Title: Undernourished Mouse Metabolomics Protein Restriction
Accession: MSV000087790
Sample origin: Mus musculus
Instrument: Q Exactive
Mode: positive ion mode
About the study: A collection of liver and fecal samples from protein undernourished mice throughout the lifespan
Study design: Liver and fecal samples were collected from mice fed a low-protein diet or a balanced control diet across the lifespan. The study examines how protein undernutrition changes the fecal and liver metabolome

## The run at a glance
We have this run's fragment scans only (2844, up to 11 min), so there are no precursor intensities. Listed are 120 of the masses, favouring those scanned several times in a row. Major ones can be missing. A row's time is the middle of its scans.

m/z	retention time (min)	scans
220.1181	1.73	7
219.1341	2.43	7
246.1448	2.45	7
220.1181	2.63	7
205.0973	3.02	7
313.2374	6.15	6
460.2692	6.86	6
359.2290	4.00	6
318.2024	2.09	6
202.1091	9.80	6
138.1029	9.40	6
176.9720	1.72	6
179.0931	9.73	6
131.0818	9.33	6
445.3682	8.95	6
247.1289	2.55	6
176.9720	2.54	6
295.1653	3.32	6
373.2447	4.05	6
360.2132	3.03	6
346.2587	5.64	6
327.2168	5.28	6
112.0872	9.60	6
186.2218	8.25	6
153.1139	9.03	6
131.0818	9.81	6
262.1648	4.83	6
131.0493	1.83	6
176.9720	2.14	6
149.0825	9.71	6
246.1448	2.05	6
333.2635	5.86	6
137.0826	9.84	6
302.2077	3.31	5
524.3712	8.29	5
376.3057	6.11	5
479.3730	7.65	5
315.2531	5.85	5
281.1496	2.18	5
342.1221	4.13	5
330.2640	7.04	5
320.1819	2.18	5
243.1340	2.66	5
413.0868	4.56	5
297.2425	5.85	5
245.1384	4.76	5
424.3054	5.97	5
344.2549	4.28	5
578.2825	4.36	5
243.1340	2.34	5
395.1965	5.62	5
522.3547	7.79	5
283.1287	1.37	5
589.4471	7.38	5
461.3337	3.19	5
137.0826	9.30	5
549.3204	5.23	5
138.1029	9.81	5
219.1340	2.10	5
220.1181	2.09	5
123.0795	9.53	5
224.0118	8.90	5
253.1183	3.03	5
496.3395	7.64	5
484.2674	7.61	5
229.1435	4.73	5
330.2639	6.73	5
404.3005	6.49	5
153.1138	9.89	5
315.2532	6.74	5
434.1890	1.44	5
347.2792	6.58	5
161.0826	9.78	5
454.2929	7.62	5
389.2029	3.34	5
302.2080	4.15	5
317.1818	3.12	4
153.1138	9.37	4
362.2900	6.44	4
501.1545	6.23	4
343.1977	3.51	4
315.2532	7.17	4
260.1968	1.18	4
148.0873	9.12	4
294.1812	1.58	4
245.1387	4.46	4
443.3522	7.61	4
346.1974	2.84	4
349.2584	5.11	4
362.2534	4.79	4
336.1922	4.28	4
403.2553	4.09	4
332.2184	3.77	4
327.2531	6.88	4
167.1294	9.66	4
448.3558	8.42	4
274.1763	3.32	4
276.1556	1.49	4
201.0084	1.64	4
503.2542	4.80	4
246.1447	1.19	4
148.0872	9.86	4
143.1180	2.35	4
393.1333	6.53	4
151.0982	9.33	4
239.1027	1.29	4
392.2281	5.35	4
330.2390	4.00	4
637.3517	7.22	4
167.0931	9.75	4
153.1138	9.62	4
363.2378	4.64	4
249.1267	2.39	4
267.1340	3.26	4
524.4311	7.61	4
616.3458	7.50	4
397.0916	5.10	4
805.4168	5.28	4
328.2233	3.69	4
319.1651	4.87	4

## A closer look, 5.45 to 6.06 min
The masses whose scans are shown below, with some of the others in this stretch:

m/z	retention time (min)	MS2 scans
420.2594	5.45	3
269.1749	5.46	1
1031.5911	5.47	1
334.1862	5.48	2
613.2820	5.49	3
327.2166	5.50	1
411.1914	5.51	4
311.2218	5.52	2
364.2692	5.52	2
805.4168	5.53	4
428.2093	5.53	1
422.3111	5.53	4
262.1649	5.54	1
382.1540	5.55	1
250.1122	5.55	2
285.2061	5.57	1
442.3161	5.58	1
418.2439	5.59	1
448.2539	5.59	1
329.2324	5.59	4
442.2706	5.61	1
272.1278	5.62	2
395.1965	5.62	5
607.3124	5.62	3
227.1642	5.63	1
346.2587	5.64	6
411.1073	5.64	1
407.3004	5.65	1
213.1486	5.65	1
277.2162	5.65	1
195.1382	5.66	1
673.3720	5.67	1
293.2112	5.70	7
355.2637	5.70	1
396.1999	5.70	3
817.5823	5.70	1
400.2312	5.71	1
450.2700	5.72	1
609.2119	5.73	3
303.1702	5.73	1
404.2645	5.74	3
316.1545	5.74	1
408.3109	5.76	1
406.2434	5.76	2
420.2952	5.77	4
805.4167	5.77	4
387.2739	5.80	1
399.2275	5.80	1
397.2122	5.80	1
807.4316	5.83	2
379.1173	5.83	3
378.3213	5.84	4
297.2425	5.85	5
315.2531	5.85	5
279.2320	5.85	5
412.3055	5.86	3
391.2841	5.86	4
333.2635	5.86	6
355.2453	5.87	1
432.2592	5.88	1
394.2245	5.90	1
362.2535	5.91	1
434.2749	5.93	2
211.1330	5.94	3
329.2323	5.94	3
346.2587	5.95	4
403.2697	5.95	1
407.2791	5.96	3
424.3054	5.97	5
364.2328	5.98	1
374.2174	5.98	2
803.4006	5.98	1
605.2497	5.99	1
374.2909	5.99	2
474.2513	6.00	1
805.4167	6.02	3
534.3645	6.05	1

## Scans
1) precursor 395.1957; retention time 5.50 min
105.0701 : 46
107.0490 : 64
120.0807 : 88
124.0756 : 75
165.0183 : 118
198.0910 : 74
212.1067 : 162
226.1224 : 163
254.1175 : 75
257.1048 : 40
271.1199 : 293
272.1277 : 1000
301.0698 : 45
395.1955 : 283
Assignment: Ion formula probably C23H27N2O4+. This scan alone may not settle the call.
Peak formulas, by exact mass:
- 105.0701: C8H9+
- 107.0490: C7H7O+
- 120.0807: C8H10N+
- 124.0756: C7H10NO+
- 165.0183: C8H5O4+
- 198.0910: C13H12NO+ loss of C10H15NO3
- 212.1067: C14H14NO+ loss of C9H13NO3
- 226.1224: C15H16NO+ loss of C8H11NO3
- 254.1175: C16H16NO2+ loss of C7H11NO2
- 271.1199: C16H17NO3+•
- 272.1277: C16H18NO3+ loss of C7H9NO
- 395.1955: C23H27N2O4+ (precursor)

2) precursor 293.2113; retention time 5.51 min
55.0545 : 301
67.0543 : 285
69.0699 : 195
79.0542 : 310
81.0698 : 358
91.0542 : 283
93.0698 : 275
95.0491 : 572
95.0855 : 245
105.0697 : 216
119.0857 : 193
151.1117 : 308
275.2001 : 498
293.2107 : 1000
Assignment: Ion formula C18H29O3+; adduct and structure open. Class: Fatty Acyls.
Peak formulas, by exact mass:
- 55.0545: C4H7+
- 67.0543: C5H7+
- 69.0699: C5H9+
- 79.0542: C6H7+
- 81.0698: C6H9+
- 91.0542: C7H7+
- 93.0698: C7H9+
- 95.0491: C6H7O+ loss of C12H22O2
- 95.0855: C7H11+ loss of C11H18O3
- 105.0697: C8H9+ loss of C10H20O3
- 119.0857: C9H11+ loss of C9H18O3
- 151.1117: C10H15O+ loss of C8H14O2
- 275.2001: C18H27O2+ loss of H2O
- 293.2107: C18H29O3+ (precursor)

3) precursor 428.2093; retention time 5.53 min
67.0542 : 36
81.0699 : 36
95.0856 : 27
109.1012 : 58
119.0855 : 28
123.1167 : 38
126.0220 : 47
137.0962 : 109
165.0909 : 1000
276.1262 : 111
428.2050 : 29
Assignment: C21H34NO6S+; most likely C21H33NO6S as [M+H]+. No structure assigned. Class: Benzopyrans.
Peak formulas, by exact mass:
- 109.1012: C8H13+
- 126.0220: C2H8NO3S+
- 137.0962: C9H13O+
- 165.0909: C10H13O2+
- 276.1262: C12H22NO4S+ loss of C9H12O2
- 428.2050: C21H34NO6S+ (precursor)
Possible structures for C21H33NO6S [M+H]+ (probability):
- Cc1c(C)c2c(c(C)c1O)CCC(C)(CCCC(C)C(=O)NCCS(=O)(=O)O)O2 (in silico) 18%
- something else 82%

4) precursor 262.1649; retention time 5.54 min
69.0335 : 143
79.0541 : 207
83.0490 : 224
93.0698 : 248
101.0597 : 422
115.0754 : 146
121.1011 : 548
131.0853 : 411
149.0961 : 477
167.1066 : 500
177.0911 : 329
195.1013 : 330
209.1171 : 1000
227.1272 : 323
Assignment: C12H24NO5+; most likely C12H20O5 as [M+NH4]+. No structure assigned.
Peak formulas, by exact mass:
- 69.0335: C4H5O+ loss of C8H19NO4
- 79.0541: C6H7+
- 83.0490: C5H7O+ loss of C7H17NO4
- 93.0698: C7H9+
- 101.0597: C5H9O2+ loss of C7H15NO3
- 115.0754: C6H11O2+ loss of C6H13NO3
- 121.1011: C9H13+
- 131.0853: C10H11+
- 149.0961: C10H13O+
- 167.1066: C10H15O2+
- 177.0911: C11H13O2+
- 195.1013: C11H15O3+
- 209.1171: C12H17O3+ loss of 2 H2O + NH3
- 227.1272: C12H19O4+ loss of H2O + NH3

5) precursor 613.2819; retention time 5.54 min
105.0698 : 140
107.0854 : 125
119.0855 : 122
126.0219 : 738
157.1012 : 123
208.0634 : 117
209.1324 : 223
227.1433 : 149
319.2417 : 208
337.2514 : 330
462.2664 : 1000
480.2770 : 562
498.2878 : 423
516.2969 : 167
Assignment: Ion formula C26H49N2O10S2+; adduct and structure open. Class: Steroids and steroid derivatives.
Peak formulas, by exact mass:
- 105.0698: C8H9+
- 107.0854: C8H11+
- 119.0855: C9H11+
- 126.0219: C2H8NO3S+
- 157.1012: C12H13+
- 208.0634: C7H14NO4S+
- 227.1433: C16H19O+
- 516.2969: C26H46NO7S+ loss of H3NO3S

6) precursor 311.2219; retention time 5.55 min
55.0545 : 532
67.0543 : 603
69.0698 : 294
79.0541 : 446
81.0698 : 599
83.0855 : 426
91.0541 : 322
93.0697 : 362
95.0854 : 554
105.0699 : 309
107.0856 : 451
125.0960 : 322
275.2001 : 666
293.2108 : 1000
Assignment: Ion formula C18H31O4+; adduct and structure open.
Peak formulas, by exact mass:
- 55.0545: C4H7+
- 67.0543: C5H7+
- 69.0698: C5H9+
- 79.0541: C6H7+
- 81.0698: C6H9+
- 83.0855: C6H11+
- 91.0541: C7H7+
- 93.0697: C7H9+
- 95.0854: C7H11+
- 105.0699: C8H9+
- 107.0856: C8H11+
- 125.0960: C8H13O+ loss of C10H18O3
- 275.2001: C18H27O2+ loss of 2 H2O
- 293.2108: C18H29O3+ loss of H2O

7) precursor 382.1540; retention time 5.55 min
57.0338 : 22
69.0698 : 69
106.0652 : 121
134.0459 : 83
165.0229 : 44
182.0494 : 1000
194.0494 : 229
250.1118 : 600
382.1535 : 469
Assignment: [M+H]+ of C16H23N5O4S, probably CSc1nc(NCC=C(C)C)c2ncn(C3OC(CO)C(O)C3O)c2n1. Class: Purine nucleosides.
Peak formulas, by exact mass:
- 69.0698: C5H9+ (piece *CC=C(C)C)
- 106.0652: C7H8N+
- 134.0459: C5H4N5+
- 165.0229: C6H5N4S+
- 182.0494: C6H8N5S+
- 194.0494: C7H8N5S+ loss of C9H16O4
- 250.1118: C11H16N5S+ (piece *n1cnc2c(NCC=C(C)C)nc(SC)nc21)
- 382.1535: C16H24N5O4S+ (precursor)
Possible structures for C16H23N5O4S [M+H]+ (probability):
- CSc1nc(NCC=C(C)C)c2ncn(C3OC(CO)C(O)C3O)c2n1 78%
- something else 22%

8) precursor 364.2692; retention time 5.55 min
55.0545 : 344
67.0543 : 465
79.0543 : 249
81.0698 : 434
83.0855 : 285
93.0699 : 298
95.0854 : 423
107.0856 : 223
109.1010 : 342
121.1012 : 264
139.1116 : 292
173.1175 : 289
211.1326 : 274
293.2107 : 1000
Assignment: C18H38NO6+; most likely C18H34O6 as [M+NH4]+. No structure assigned. Class: Fatty Acyls.
Peak formulas, by exact mass:
- 55.0545: C4H7+
- 67.0543: C5H7+
- 79.0543: C6H7+
- 81.0698: C6H9+
- 83.0855: C6H11+
- 93.0699: C7H9+
- 95.0854: C7H11+
- 107.0856: C8H11+
- 109.1010: C8H13+
- 121.1012: C9H13+
- 139.1116: C9H15O+
- 173.1175: C9H17O3+ loss of C9H21NO3
- 293.2107: C18H29O3+

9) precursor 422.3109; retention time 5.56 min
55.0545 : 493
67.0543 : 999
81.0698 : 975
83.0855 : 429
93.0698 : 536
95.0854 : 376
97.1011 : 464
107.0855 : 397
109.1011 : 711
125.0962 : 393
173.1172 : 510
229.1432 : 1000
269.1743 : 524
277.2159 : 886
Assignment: Likely the lipid MG 18:1;O3 (C21H40O7, [M+NH4]+).
Peak formulas, by exact mass:
- 55.0545: C4H7+
- 67.0543: C5H7+
- 81.0698: C6H9+
- 83.0855: C6H11+
- 93.0698: C7H9+
- 95.0854: C7H11+
- 97.1011: C7H13+
- 107.0855: C8H11+
- 109.1011: C8H13+
- 125.0962: C8H13O+
- 173.1172: C9H17O3+
- 229.1432: C12H21O4+
- 277.2159: C18H29O2+

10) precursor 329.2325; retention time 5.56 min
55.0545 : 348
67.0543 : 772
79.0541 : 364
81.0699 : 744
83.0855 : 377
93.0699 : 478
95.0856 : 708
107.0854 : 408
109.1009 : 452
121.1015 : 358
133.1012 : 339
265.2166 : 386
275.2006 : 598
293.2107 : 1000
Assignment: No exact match. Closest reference: FA 18:2;O ([M+H]+ 297.2424), shifted by +31.9898 (+O2). Ion C18H33O5+, neutral C18H32O5. Probably two more oxygens; the site is not known. The link is tentative.
Peak formulas, by exact mass:
- 55.0545: C4H7+
- 67.0543: C5H7+
- 79.0541: C6H7+
- 81.0699: C6H9+
- 83.0855: C6H11+
- 93.0699: C7H9+
- 95.0856: C7H11+
- 107.0854: C8H11+
- 109.1009: C8H13+
- 121.1015: C9H13+
- 133.1012: C10H13+
- 275.2006: C18H27O2+ loss of 3 H2O
- 293.2107: C18H29O3+ loss of 2 H2O

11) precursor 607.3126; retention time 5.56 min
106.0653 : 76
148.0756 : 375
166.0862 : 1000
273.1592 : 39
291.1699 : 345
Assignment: Ion formula C33H43N4O7+; adduct and structure open. Class: Tetrapyrroles and derivatives.
Peak formulas, by exact mass:
- 106.0653: C7H8N+
- 148.0756: C9H10NO+
- 166.0862: C9H12NO2+
- 291.1699: C16H23N2O3+

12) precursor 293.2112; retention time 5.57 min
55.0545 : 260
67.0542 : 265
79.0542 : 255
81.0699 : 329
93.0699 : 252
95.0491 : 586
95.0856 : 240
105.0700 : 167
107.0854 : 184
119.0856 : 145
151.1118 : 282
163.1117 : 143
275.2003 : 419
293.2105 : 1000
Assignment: Ion formula C18H29O3+; adduct and structure open. Class: Fatty Acyls.
Peak formulas, by exact mass:
- 55.0545: C4H7+
- 67.0542: C5H7+
- 79.0542: C6H7+
- 81.0699: C6H9+
- 93.0699: C7H9+
- 95.0491: C6H7O+ loss of C12H22O2
- 95.0856: C7H11+ loss of C11H18O3
- 105.0700: C8H9+ loss of C10H20O3
- 107.0854: C8H11+ loss of C10H18O3
- 119.0856: C9H11+ loss of C9H18O3
- 151.1118: C10H15O+ loss of C8H14O2
- 163.1117: C11H15O+ loss of C7H14O2
- 275.2003: C18H27O2+ loss of H2O
- 293.2105: C18H29O3+ (precursor)

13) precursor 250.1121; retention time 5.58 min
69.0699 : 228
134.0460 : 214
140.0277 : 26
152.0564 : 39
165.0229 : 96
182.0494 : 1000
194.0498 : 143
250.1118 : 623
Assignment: Ion formula C11H16N5S+; adduct and structure open. Class: Imidazopyrimidines.
Peak formulas, by exact mass:
- 69.0699: C5H9+ loss of C6H7N5S
- 134.0460: C5H4N5+ loss of C6H12S
- 165.0229: C6H5N4S+ loss of C5H11N
- 182.0494: C6H8N5S+ loss of C5H8
- 194.0498: C7H8N5S+ loss of C4H8
- 250.1118: C11H16N5S+ (precursor)

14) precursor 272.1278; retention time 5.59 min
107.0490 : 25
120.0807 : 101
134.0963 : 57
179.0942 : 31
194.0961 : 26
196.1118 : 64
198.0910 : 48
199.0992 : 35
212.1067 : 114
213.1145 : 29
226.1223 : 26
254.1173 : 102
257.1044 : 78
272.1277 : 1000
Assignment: Ion formula C16H18NO3+; adduct and structure open.
Peak formulas, by exact mass:
- 107.0490: C7H7O+ loss of C9H11NO2
- 120.0807: C8H10N+ loss of C8H8O3
- 134.0963: C9H12N+ loss of C7H6O3
- 179.0942: C10H13NO2+•
- 194.0961: C14H12N+ loss of C2H6O3
- 196.1118: C14H14N+ loss of C2H4O3
- 198.0910: C13H12NO+ loss of C3H6O2
- 199.0992: C13H13NO+•
- 212.1067: C14H14NO+ loss of C2H4O2
- 213.1145: C14H15NO+•
- 226.1223: C15H16NO+ loss of CH2O2
- 254.1173: C16H16NO2+ loss of H2O
- 257.1044: C15H15NO3+•
- 272.1277: C16H18NO3+ (precursor)

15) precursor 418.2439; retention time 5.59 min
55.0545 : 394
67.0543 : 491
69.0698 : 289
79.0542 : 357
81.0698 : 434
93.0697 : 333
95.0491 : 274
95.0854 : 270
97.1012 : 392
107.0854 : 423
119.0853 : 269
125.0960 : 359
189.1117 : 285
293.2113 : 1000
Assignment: C20H36NO8+; most likely C20H32O8 as [M+NH4]+. No structure assigned.
Peak formulas, by exact mass:
- 55.0545: C4H7+
- 67.0543: C5H7+
- 69.0698: C5H9+
- 79.0542: C6H7+
- 81.0698: C6H9+
- 93.0697: C7H9+
- 95.0491: C6H7O+
- 95.0854: C7H11+
- 97.1012: C7H13+
- 107.0854: C8H11+
- 119.0853: C9H11+
- 125.0960: C8H13O+
- 189.1117: C9H17O4+
- 293.2113: C18H29O3+ loss of C2H7NO5

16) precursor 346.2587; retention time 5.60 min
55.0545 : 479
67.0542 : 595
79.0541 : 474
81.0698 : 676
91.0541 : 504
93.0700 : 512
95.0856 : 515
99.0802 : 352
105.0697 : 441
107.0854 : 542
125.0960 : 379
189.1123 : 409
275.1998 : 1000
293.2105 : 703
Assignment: Elutes with scan 10, and the two masses fit one molecule, C18H32O5, as [M+H]+ there and [M+NH4]+ here. That would make the ion C18H36NO5+.
Peak formulas, by exact mass:
- 55.0545: C4H7+
- 67.0542: C5H7+
- 79.0541: C6H7+
- 81.0698: C6H9+
- 91.0541: C7H7+
- 93.0700: C7H9+
- 95.0856: C7H11+
- 99.0802: C6H11O+
- 105.0697: C8H9+
- 107.0854: C8H11+
- 125.0960: C8H13O+
- 189.1123: C9H17O4+ loss of C9H19NO
- 275.1998: C18H27O2+
- 293.2105: C18H29O3+ loss of 2 H2O + NH3

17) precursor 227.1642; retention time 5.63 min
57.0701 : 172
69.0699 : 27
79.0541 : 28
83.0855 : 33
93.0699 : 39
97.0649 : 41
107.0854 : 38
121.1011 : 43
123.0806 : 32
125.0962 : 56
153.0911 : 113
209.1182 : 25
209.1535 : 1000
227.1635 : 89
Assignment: C13H23O3+; most likely C13H22O3 as [M+H]+. No structure assigned.
Peak formulas, by exact mass:
- 57.0701: C4H9+ loss of C9H14O3
- 97.0649: C6H9O+ loss of C7H14O2
- 121.1011: C9H13+ loss of C4H10O3
- 125.0962: C8H13O+ loss of C5H10O2
- 153.0911: C9H13O2+ loss of C4H10O
- 209.1535: C13H21O2+ loss of H2O
- 227.1635: C13H23O3+ (precursor)

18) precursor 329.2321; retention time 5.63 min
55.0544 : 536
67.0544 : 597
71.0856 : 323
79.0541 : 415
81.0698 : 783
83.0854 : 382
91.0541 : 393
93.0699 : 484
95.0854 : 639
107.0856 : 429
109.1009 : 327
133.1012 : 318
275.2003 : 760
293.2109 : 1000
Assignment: Ion formula C18H33O5+; adduct and structure open.
Peak formulas, by exact mass:
- 55.0544: C4H7+
- 67.0544: C5H7+
- 71.0856: C5H11+
- 79.0541: C6H7+
- 81.0698: C6H9+
- 83.0854: C6H11+
- 91.0541: C7H7+
- 93.0699: C7H9+
- 95.0854: C7H11+
- 107.0856: C8H11+
- 109.1009: C8H13+
- 133.1012: C10H13+
- 275.2003: C18H27O2+ loss of 3 H2O
- 293.2109: C18H29O3+ loss of 2 H2O

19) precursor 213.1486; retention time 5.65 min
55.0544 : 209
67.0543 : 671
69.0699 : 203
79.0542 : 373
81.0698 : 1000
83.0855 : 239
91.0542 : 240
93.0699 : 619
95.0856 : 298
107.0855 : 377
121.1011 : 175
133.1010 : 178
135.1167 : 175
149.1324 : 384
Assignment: Ion formula C12H21O3+; adduct and structure open.
Peak formulas, by exact mass:
- 55.0544: C4H7+ loss of C8H14O3
- 67.0543: C5H7+ loss of C7H14O3
- 69.0699: C5H9+ loss of C7H12O3
- 79.0542: C6H7+ loss of C6H14O3
- 81.0698: C6H9+ loss of C6H12O3
- 83.0855: C6H11+ loss of C6H10O3
- 91.0542: C7H7+
- 93.0699: C7H9+ loss of C5H12O3
- 95.0856: C7H11+ loss of C5H10O3
- 107.0855: C8H11+ loss of C4H10O3
- 121.1011: C9H13+ loss of C3H8O3
- 133.1010: C10H13+
- 135.1167: C10H15+ loss of C2H6O3
- 149.1324: C11H17+ loss of CH2O2 + H2O

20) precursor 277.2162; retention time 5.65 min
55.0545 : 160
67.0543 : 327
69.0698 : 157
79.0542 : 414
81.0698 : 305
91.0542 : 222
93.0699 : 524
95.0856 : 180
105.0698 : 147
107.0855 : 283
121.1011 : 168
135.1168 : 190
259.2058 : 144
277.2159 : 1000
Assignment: Ion formula C18H29O2+; adduct and structure open.
Peak formulas, by exact mass:
- 55.0545: C4H7+
- 67.0543: C5H7+
- 69.0698: C5H9+
- 79.0542: C6H7+ loss of C12H22O2
- 81.0698: C6H9+ loss of C12H20O2
- 91.0542: C7H7+ loss of C11H22O2
- 93.0699: C7H9+ loss of C11H20O2
- 95.0856: C7H11+ loss of C11H18O2
- 105.0698: C8H9+ loss of C10H20O2
- 107.0855: C8H11+ loss of C10H18O2
- 121.1011: C9H13+ loss of C9H16O2
- 135.1168: C10H15+ loss of C8H14O2
- 259.2058: C18H27O+ loss of H2O
- 277.2159: C18H29O2+ (precursor)

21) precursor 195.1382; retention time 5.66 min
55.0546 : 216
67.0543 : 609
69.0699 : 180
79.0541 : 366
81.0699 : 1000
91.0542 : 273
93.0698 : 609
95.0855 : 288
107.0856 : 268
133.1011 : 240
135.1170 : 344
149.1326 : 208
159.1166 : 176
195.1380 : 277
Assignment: Ion formula C12H19O2+; adduct and structure open.
Peak formulas, by exact mass:
- 55.0546: C4H7+ loss of C8H12O2
- 67.0543: C5H7+ loss of C7H12O2
- 69.0699: C5H9+ loss of C7H10O2
- 79.0541: C6H7+ loss of C6H12O2
- 81.0699: C6H9+ loss of C6H10O2
- 91.0542: C7H7+ loss of C5H12O2
- 93.0698: C7H9+ loss of C5H10O2
- 95.0855: C7H11+ loss of C5H8O2
- 107.0856: C8H11+ loss of C4H8O2
- 133.1011: C10H13+ loss of C2H6O2
- 135.1170: C10H15+ loss of C2H4O2
- 149.1326: C11H17+ loss of CH2O2
- 159.1166: C12H15+ loss of 2 H2O
- 195.1380: C12H19O2+ (precursor)

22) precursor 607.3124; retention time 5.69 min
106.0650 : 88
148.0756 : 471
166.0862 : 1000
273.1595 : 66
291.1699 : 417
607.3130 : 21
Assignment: Ion formula C33H43N4O7+; adduct and structure open. Class: Tetrapyrroles and derivatives.
Peak formulas, by exact mass:
- 106.0650: C7H8N+
- 148.0756: C9H10NO+
- 166.0862: C9H12NO2+
- 273.1595: C16H21N2O2+
- 291.1699: C16H23N2O3+
- 607.3130: C33H43N4O7+ (precursor)

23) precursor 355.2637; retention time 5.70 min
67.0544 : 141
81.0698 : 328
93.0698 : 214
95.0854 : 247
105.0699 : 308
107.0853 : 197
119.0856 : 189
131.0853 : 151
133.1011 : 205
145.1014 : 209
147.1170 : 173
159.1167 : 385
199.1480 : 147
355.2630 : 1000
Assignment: Ion formula C24H35O2+; adduct and structure open. Class: Steroids and steroid derivatives.
Peak formulas, by exact mass:
- 67.0544: C5H7+
- 81.0698: C6H9+
- 93.0698: C7H9+
- 95.0854: C7H11+
- 105.0699: C8H9+
- 107.0853: C8H11+
- 119.0856: C9H11+
- 131.0853: C10H11+
- 133.1011: C10H13+
- 145.1014: C11H13+
- 147.1170: C11H15+
- 159.1167: C12H15+ loss of C12H20O2
- 199.1480: C15H19+ loss of C9H16O2
- 355.2630: C24H35O2+ (precursor)

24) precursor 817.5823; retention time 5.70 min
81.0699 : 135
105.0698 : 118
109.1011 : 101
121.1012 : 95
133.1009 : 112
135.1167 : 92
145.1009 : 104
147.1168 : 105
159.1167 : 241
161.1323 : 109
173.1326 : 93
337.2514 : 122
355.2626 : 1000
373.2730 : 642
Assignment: Ion formula C48H81O10+; adduct and structure open. Class: Steroids and steroid derivatives.
Peak formulas, by exact mass:
- 81.0699: C6H9+
- 105.0698: C8H9+
- 109.1011: C8H13+
- 121.1012: C9H13+
- 133.1009: C10H13+
- 135.1167: C10H15+
- 145.1009: C11H13+
- 147.1168: C11H15+
- 159.1167: C12H15+
- 161.1323: C12H17+
- 173.1326: C13H17+
- 337.2514: C24H33O+
- 355.2626: C24H35O2+
- 373.2730: C24H37O3+

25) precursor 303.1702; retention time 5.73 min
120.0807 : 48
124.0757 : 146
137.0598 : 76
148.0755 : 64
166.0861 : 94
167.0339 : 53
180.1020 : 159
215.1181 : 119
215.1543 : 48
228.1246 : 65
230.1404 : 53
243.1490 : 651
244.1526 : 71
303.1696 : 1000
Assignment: Ion formula C17H23N2O3+; adduct and structure open.
Peak formulas, by exact mass:
- 120.0807: C8H10N+ loss of C9H13NO3
- 124.0757: C7H10NO+ loss of C10H13NO2
- 137.0598: C8H9O2+ loss of C9H14N2O
- 148.0755: C9H10NO+ loss of C8H13NO2
- 166.0861: C9H12NO2+ loss of C8H11NO
- 180.1020: C10H14NO2+ loss of C7H9NO
- 215.1181: C13H15N2O+ loss of C4H8O2
- 215.1543: C14H19N2+ loss of C3H4O3
- 243.1490: C15H19N2O+ loss of C2H4O2
- 303.1696: C17H23N2O3+ (precursor)

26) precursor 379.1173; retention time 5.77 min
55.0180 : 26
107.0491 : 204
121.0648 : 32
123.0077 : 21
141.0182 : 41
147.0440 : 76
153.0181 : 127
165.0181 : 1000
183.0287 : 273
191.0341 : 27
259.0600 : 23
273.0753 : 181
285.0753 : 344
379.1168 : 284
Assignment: C22H19O6+; most likely C22H18O6 as [M+H]+. No structure assigned. Class: Diarylheptanoids.
Peak formulas, by exact mass:
- 107.0491: C7H7O+
- 141.0182: C6H5O4+
- 147.0440: C9H7O2+
- 153.0181: C7H5O4+
- 165.0181: C8H5O4+
- 183.0287: C8H7O5+ loss of C14H12O
- 273.0753: C15H13O5+ loss of C7H6O
- 285.0753: C16H13O5+ loss of C6H6O
- 379.1168: C22H19O6+ (precursor)
Possible structures for C22H18O6 [M+H]+ (probability):
- Phelligrin A, O=C1CC(c2ccc(O)cc2)Oc2cc(O)c(Cc3ccccc3O)c(O)c21 13%
- O=C1CC(c2ccc(O)cc2)Oc2c(Cc3ccccc3O)c(O)cc(O)c21 (in silico) 4%
- something else 83%

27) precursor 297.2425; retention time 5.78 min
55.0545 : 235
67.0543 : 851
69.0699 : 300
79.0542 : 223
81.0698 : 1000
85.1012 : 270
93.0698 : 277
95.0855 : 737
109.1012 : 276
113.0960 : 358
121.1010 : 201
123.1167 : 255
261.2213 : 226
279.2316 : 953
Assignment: Ion formula C18H33O3+; adduct and structure open.
Peak formulas, by exact mass:
- 55.0545: C4H7+
- 67.0543: C5H7+
- 69.0699: C5H9+
- 79.0542: C6H7+
- 81.0698: C6H9+
- 85.1012: C6H13+
- 93.0698: C7H9+
- 95.0855: C7H11+
- 109.1012: C8H13+ loss of C10H20O3
- 113.0960: C7H13O+ loss of C11H20O2
- 121.1010: C9H13+ loss of C9H20O3
- 123.1167: C9H15+ loss of C9H18O3
- 261.2213: C18H29O+ loss of 2 H2O
- 279.2316: C18H31O2+ loss of H2O

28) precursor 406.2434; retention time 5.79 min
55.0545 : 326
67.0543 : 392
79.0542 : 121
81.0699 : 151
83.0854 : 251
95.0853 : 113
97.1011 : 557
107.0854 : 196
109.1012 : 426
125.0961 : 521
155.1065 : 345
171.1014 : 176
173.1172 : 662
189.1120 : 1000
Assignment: C19H36NO8+; most likely C19H32O8 as [M+NH4]+. No structure assigned. Class: Fatty Acyls.
Peak formulas, by exact mass:
- 55.0545: C4H7+
- 67.0543: C5H7+
- 79.0542: C6H7+
- 81.0699: C6H9+
- 83.0854: C6H11+
- 95.0853: C7H11+
- 97.1011: C7H13+
- 107.0854: C8H11+
- 109.1012: C8H13+
- 125.0961: C8H13O+
- 155.1065: C9H15O2+
- 171.1014: C9H15O3+
- 173.1172: C9H17O3+
- 189.1120: C9H17O4+
Possible structures for C19H32O8 [M+NH4]+ (probability):
- 9-(8-carboxyoctanoyloxymethoxy)-9-oxononanoic acid, O=C(O)CCCCCCCC(=O)OCOC(=O)CCCCCCCC(=O)O 20%
- O=C(O)CCCCCCCC(=O)OC(CCCCCCCC(=O)O)C(=O)O (in silico) 3%
- something else 77%

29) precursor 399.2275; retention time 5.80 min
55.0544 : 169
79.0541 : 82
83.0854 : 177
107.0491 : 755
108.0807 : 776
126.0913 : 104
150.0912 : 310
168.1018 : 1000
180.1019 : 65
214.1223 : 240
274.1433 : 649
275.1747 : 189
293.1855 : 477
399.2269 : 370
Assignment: C23H31N2O4+; most likely C23H30N2O4 as [M+H]+. No structure assigned.
Peak formulas, by exact mass:
- 55.0544: C4H7+
- 79.0541: C6H7+
- 83.0854: C6H11+
- 107.0491: C7H7O+
- 108.0807: C7H10N+
- 126.0913: C7H12NO+
- 150.0912: C9H12NO+
- 168.1018: C9H14NO2+
- 180.1019: C10H14NO2+
- 214.1223: C14H16NO+ loss of C9H15NO3
- 274.1433: C16H20NO3+ loss of C7H11NO
- 275.1747: C16H23N2O2+ loss of C7H8O2
- 293.1855: C16H25N2O3+ loss of C7H6O
- 399.2269: C23H31N2O4+ (precursor)

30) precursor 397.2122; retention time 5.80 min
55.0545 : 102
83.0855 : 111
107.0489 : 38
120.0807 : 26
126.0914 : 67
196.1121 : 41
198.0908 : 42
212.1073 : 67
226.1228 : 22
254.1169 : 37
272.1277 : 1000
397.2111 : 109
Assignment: Ion formula C23H29N2O4+; adduct and structure open.
Peak formulas, by exact mass:
- 55.0545: C4H7+
- 83.0855: C6H11+
- 126.0914: C7H12NO+
- 196.1121: C14H14N+
- 198.0908: C13H12NO+ loss of C10H17NO3
- 212.1073: C14H14NO+ loss of C9H15NO3
- 272.1277: C16H18NO3+ loss of C7H11NO
- 397.2111: C23H29N2O4+ (precursor)

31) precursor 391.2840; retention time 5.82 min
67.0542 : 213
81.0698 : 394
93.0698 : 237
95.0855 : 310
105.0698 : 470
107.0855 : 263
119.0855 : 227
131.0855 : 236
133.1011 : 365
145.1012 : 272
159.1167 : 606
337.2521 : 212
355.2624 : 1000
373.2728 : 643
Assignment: C24H39O4+; most likely C24H38O4 as [M+H]+. No structure assigned. Class: Steroids and steroid derivatives.
Peak formulas, by exact mass:
- 67.0542: C5H7+
- 81.0698: C6H9+
- 93.0698: C7H9+
- 95.0855: C7H11+
- 105.0698: C8H9+
- 107.0855: C8H11+
- 119.0855: C9H11+
- 131.0855: C10H11+
- 133.1011: C10H13+
- 145.1012: C11H13+
- 159.1167: C12H15+
- 337.2521: C24H33O+ loss of 3 H2O
- 355.2624: C24H35O2+ loss of 2 H2O
- 373.2728: C24H37O3+ loss of H2O
Possible structures for C24H38O4 [M+H]+ (probability):
- CC(CCC(=O)O)C1CCC2C3CC(=O)C4CC(O)CCC4(C)C3CCC12C 9%
- 3beta,7beta-Dihydroxychol-5-en-24-oic Acid, CC(CCC(=O)O)C1CCC2C3C(O)C=C4CC(O)CCC4(C)C3CCC12C 5%
- something else 86%

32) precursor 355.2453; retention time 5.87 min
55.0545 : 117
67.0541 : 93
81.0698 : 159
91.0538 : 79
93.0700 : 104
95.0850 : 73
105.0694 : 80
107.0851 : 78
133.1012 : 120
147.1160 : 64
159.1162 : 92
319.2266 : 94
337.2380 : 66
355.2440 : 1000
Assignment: Ion formula probably C18H36NaO5+. This scan alone may not settle the call.
Peak formulas, by exact mass:
- 55.0545: C4H7+
- 67.0541: C5H7+
- 81.0698: C6H9+
- 91.0538: C7H7+
- 93.0700: C7H9+
- 95.0850: C7H11+
- 105.0694: C8H9+
- 107.0851: C8H11+
- 133.1012: C10H13+
- 147.1160: C11H15+
- 159.1162: C12H15+
- 355.2440: C18H36NaO5+ (precursor)

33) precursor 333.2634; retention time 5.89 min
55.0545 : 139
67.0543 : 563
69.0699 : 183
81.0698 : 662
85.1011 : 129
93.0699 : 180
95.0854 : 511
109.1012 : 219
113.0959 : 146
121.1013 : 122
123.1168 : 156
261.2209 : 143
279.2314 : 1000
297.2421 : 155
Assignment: C18H37O5+; most likely C18H36O5 as [M+H]+. No structure assigned. Class: Fatty Acyls.
Peak formulas, by exact mass:
- 55.0545: C4H7+
- 67.0543: C5H7+
- 69.0699: C5H9+
- 81.0698: C6H9+
- 85.1011: C6H13+
- 93.0699: C7H9+
- 95.0854: C7H11+
- 109.1012: C8H13+
- 113.0959: C7H13O+
- 121.1013: C9H13+
- 123.1168: C9H15+
- 261.2209: C18H29O+
- 279.2314: C18H31O2+ loss of 3 H2O
- 297.2421: C18H33O3+ loss of 2 H2O
Possible structures for C18H36O5 [M+H]+ (probability):
- CCCCCC(O)C(O)CC(O)CCCCCCCCC(=O)O (in silico) 5%
- 9,10,13-trihydroxystearic acid, CCCCCC(O)CCC(O)C(O)CCCCCCCC(=O)O 4%
- 9,12,13-trihydroxyoctadecanoic acid, CCCCCC(O)C(O)CCC(O)CCCCCCCC(=O)O (in silico) 3%
- something else 88%

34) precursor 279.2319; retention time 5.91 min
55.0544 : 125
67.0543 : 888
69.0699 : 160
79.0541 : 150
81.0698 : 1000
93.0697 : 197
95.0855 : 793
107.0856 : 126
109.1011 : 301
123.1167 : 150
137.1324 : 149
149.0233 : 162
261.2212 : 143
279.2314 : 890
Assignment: Ion formula C18H31O2+; adduct and structure open. Class: Fatty Acyls.
Peak formulas, by exact mass:
- 55.0544: C4H7+
- 67.0543: C5H7+
- 69.0699: C5H9+
- 79.0541: C6H7+
- 81.0698: C6H9+ loss of C12H22O2
- 93.0697: C7H9+ loss of C11H22O2
- 95.0855: C7H11+ loss of C11H20O2
- 107.0856: C8H11+ loss of C10H20O2
- 109.1011: C8H13+ loss of C10H18O2
- 123.1167: C9H15+ loss of C9H16O2
- 137.1324: C10H17+ loss of C8H14O2
- 261.2212: C18H29O+ loss of H2O
- 279.2314: C18H31O2+ (precursor)

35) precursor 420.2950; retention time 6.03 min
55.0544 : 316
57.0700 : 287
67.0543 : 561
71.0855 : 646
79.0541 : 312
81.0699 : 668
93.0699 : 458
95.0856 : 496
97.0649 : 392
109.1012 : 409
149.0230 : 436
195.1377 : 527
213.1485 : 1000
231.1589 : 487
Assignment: Ion formula probably C21H42NO7+.
Peak formulas, by exact mass:
- 55.0544: C4H7+
- 57.0700: C4H9+
- 67.0543: C5H7+
- 71.0855: C5H11+
- 79.0541: C6H7+
- 81.0699: C6H9+
- 93.0699: C7H9+
- 95.0856: C7H11+
- 97.0649: C6H9O+
- 109.1012: C8H13+
- 149.0230: C8H5O3+
- 195.1377: C12H19O2+
- 213.1485: C12H21O3+
- 231.1589: C12H23O4+ loss of C9H19NO3

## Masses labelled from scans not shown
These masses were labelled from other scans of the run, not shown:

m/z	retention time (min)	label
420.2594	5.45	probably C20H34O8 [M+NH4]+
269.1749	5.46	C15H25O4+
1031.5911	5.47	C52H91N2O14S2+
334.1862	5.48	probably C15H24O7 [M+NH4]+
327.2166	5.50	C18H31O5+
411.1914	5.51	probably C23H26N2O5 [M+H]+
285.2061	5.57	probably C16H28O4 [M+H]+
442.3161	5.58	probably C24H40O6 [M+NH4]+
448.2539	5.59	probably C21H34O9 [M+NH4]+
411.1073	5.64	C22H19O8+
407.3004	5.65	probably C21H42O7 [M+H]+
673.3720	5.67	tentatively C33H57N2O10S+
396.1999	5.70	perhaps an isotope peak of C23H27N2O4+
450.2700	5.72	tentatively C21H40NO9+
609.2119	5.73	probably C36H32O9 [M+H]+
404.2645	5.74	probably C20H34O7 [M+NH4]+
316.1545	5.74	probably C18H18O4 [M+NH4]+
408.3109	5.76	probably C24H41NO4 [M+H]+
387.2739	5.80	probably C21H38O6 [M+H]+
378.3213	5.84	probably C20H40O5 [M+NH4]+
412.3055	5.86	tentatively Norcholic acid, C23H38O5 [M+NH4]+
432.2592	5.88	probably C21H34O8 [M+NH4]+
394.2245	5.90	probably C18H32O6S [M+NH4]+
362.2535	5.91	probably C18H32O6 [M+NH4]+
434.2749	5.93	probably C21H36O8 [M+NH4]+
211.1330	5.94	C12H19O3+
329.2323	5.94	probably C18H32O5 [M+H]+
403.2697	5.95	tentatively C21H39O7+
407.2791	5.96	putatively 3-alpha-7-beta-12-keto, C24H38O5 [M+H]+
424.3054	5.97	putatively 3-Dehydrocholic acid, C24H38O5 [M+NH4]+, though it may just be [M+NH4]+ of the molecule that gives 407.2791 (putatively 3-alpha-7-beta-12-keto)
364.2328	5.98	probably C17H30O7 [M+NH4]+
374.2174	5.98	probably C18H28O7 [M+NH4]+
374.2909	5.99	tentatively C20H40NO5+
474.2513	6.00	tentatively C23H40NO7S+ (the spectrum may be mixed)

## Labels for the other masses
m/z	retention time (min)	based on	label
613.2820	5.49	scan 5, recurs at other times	C26H49N2O10S2+ (perhaps background, or a peak's tail)
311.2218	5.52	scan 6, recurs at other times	C18H31O4+ (perhaps background, or a peak's tail)
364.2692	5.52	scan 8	probably C18H34O6 [M+NH4]+
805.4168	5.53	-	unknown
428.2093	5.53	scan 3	probably C21H33NO6S [M+H]+
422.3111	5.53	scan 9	likely MG 18:1;O3, C21H40O7 [M+NH4]+
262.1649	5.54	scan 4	probably C12H20O5 [M+NH4]+
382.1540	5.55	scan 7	likely CSc1nc(NCC=C(C)C)c2ncn(C3OC(CO)C(O)C3O)c2n1, C16H23N5O4S [M+H]+
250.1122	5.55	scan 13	C11H16N5S+
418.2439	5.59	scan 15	probably C20H32O8 [M+NH4]+
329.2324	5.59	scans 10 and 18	probably C18H32O5 [M+H]+
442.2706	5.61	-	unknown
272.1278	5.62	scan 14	C16H18NO3+
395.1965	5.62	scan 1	tentatively C23H27N2O4+
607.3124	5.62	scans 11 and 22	C33H43N4O7+
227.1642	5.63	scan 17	probably C13H22O3 [M+H]+
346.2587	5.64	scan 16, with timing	probably [M+NH4]+ of the molecule that gives 329.2324 (C18H32O5)
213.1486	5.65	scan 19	C12H21O3+
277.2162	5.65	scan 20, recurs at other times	C18H29O2+ (perhaps background, or a peak's tail)
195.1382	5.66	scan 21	C12H19O2+
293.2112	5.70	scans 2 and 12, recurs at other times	C18H29O3+ (perhaps background, or a peak's tail)
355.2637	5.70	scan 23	C24H35O2+
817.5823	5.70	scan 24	C48H81O10+
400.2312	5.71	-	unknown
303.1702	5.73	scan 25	C17H23N2O3+
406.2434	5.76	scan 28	probably C19H32O8 [M+NH4]+
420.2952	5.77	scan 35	tentatively C21H42NO7+
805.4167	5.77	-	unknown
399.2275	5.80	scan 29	probably C23H30N2O4 [M+H]+
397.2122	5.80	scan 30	C23H29N2O4+
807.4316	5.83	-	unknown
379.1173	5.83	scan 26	probably C22H18O6 [M+H]+
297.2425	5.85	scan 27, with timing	probably [M+H-2H2O]+ of the molecule that gives 333.2635 (C18H36O5)
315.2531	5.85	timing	probably [M+H-H2O]+ of the molecule that gives 333.2635 (C18H36O5)
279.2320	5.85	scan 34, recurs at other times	C18H31O2+ (perhaps background, or a peak's tail)
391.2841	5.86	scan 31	probably C24H38O4 [M+H]+
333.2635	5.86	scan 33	probably C18H36O5 [M+H]+
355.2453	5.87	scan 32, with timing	probably [M+Na]+ of the molecule that gives 333.2635 (C18H36O5)
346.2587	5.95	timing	probably [M+NH4]+ of the molecule that gives 329.2323 (C18H32O5)
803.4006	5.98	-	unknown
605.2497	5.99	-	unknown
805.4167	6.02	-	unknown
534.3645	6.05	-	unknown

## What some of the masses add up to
- At 5.59 min, 2 masses probably come from one molecule, C18H32O5: 329.2324 [M+H]+ and 346.2587 [M+NH4]+.
- At 5.86 min, 4 masses probably come from one molecule, C18H36O5: 333.2635 [M+H]+, 355.2453 [M+Na]+, 315.2531 [M+H-H2O]+ and 297.2425 [M+H-2H2O]+.
- At 5.94 min, 2 masses probably come from one molecule, C18H32O5: 329.2323 [M+H]+ and 346.2587 [M+NH4]+.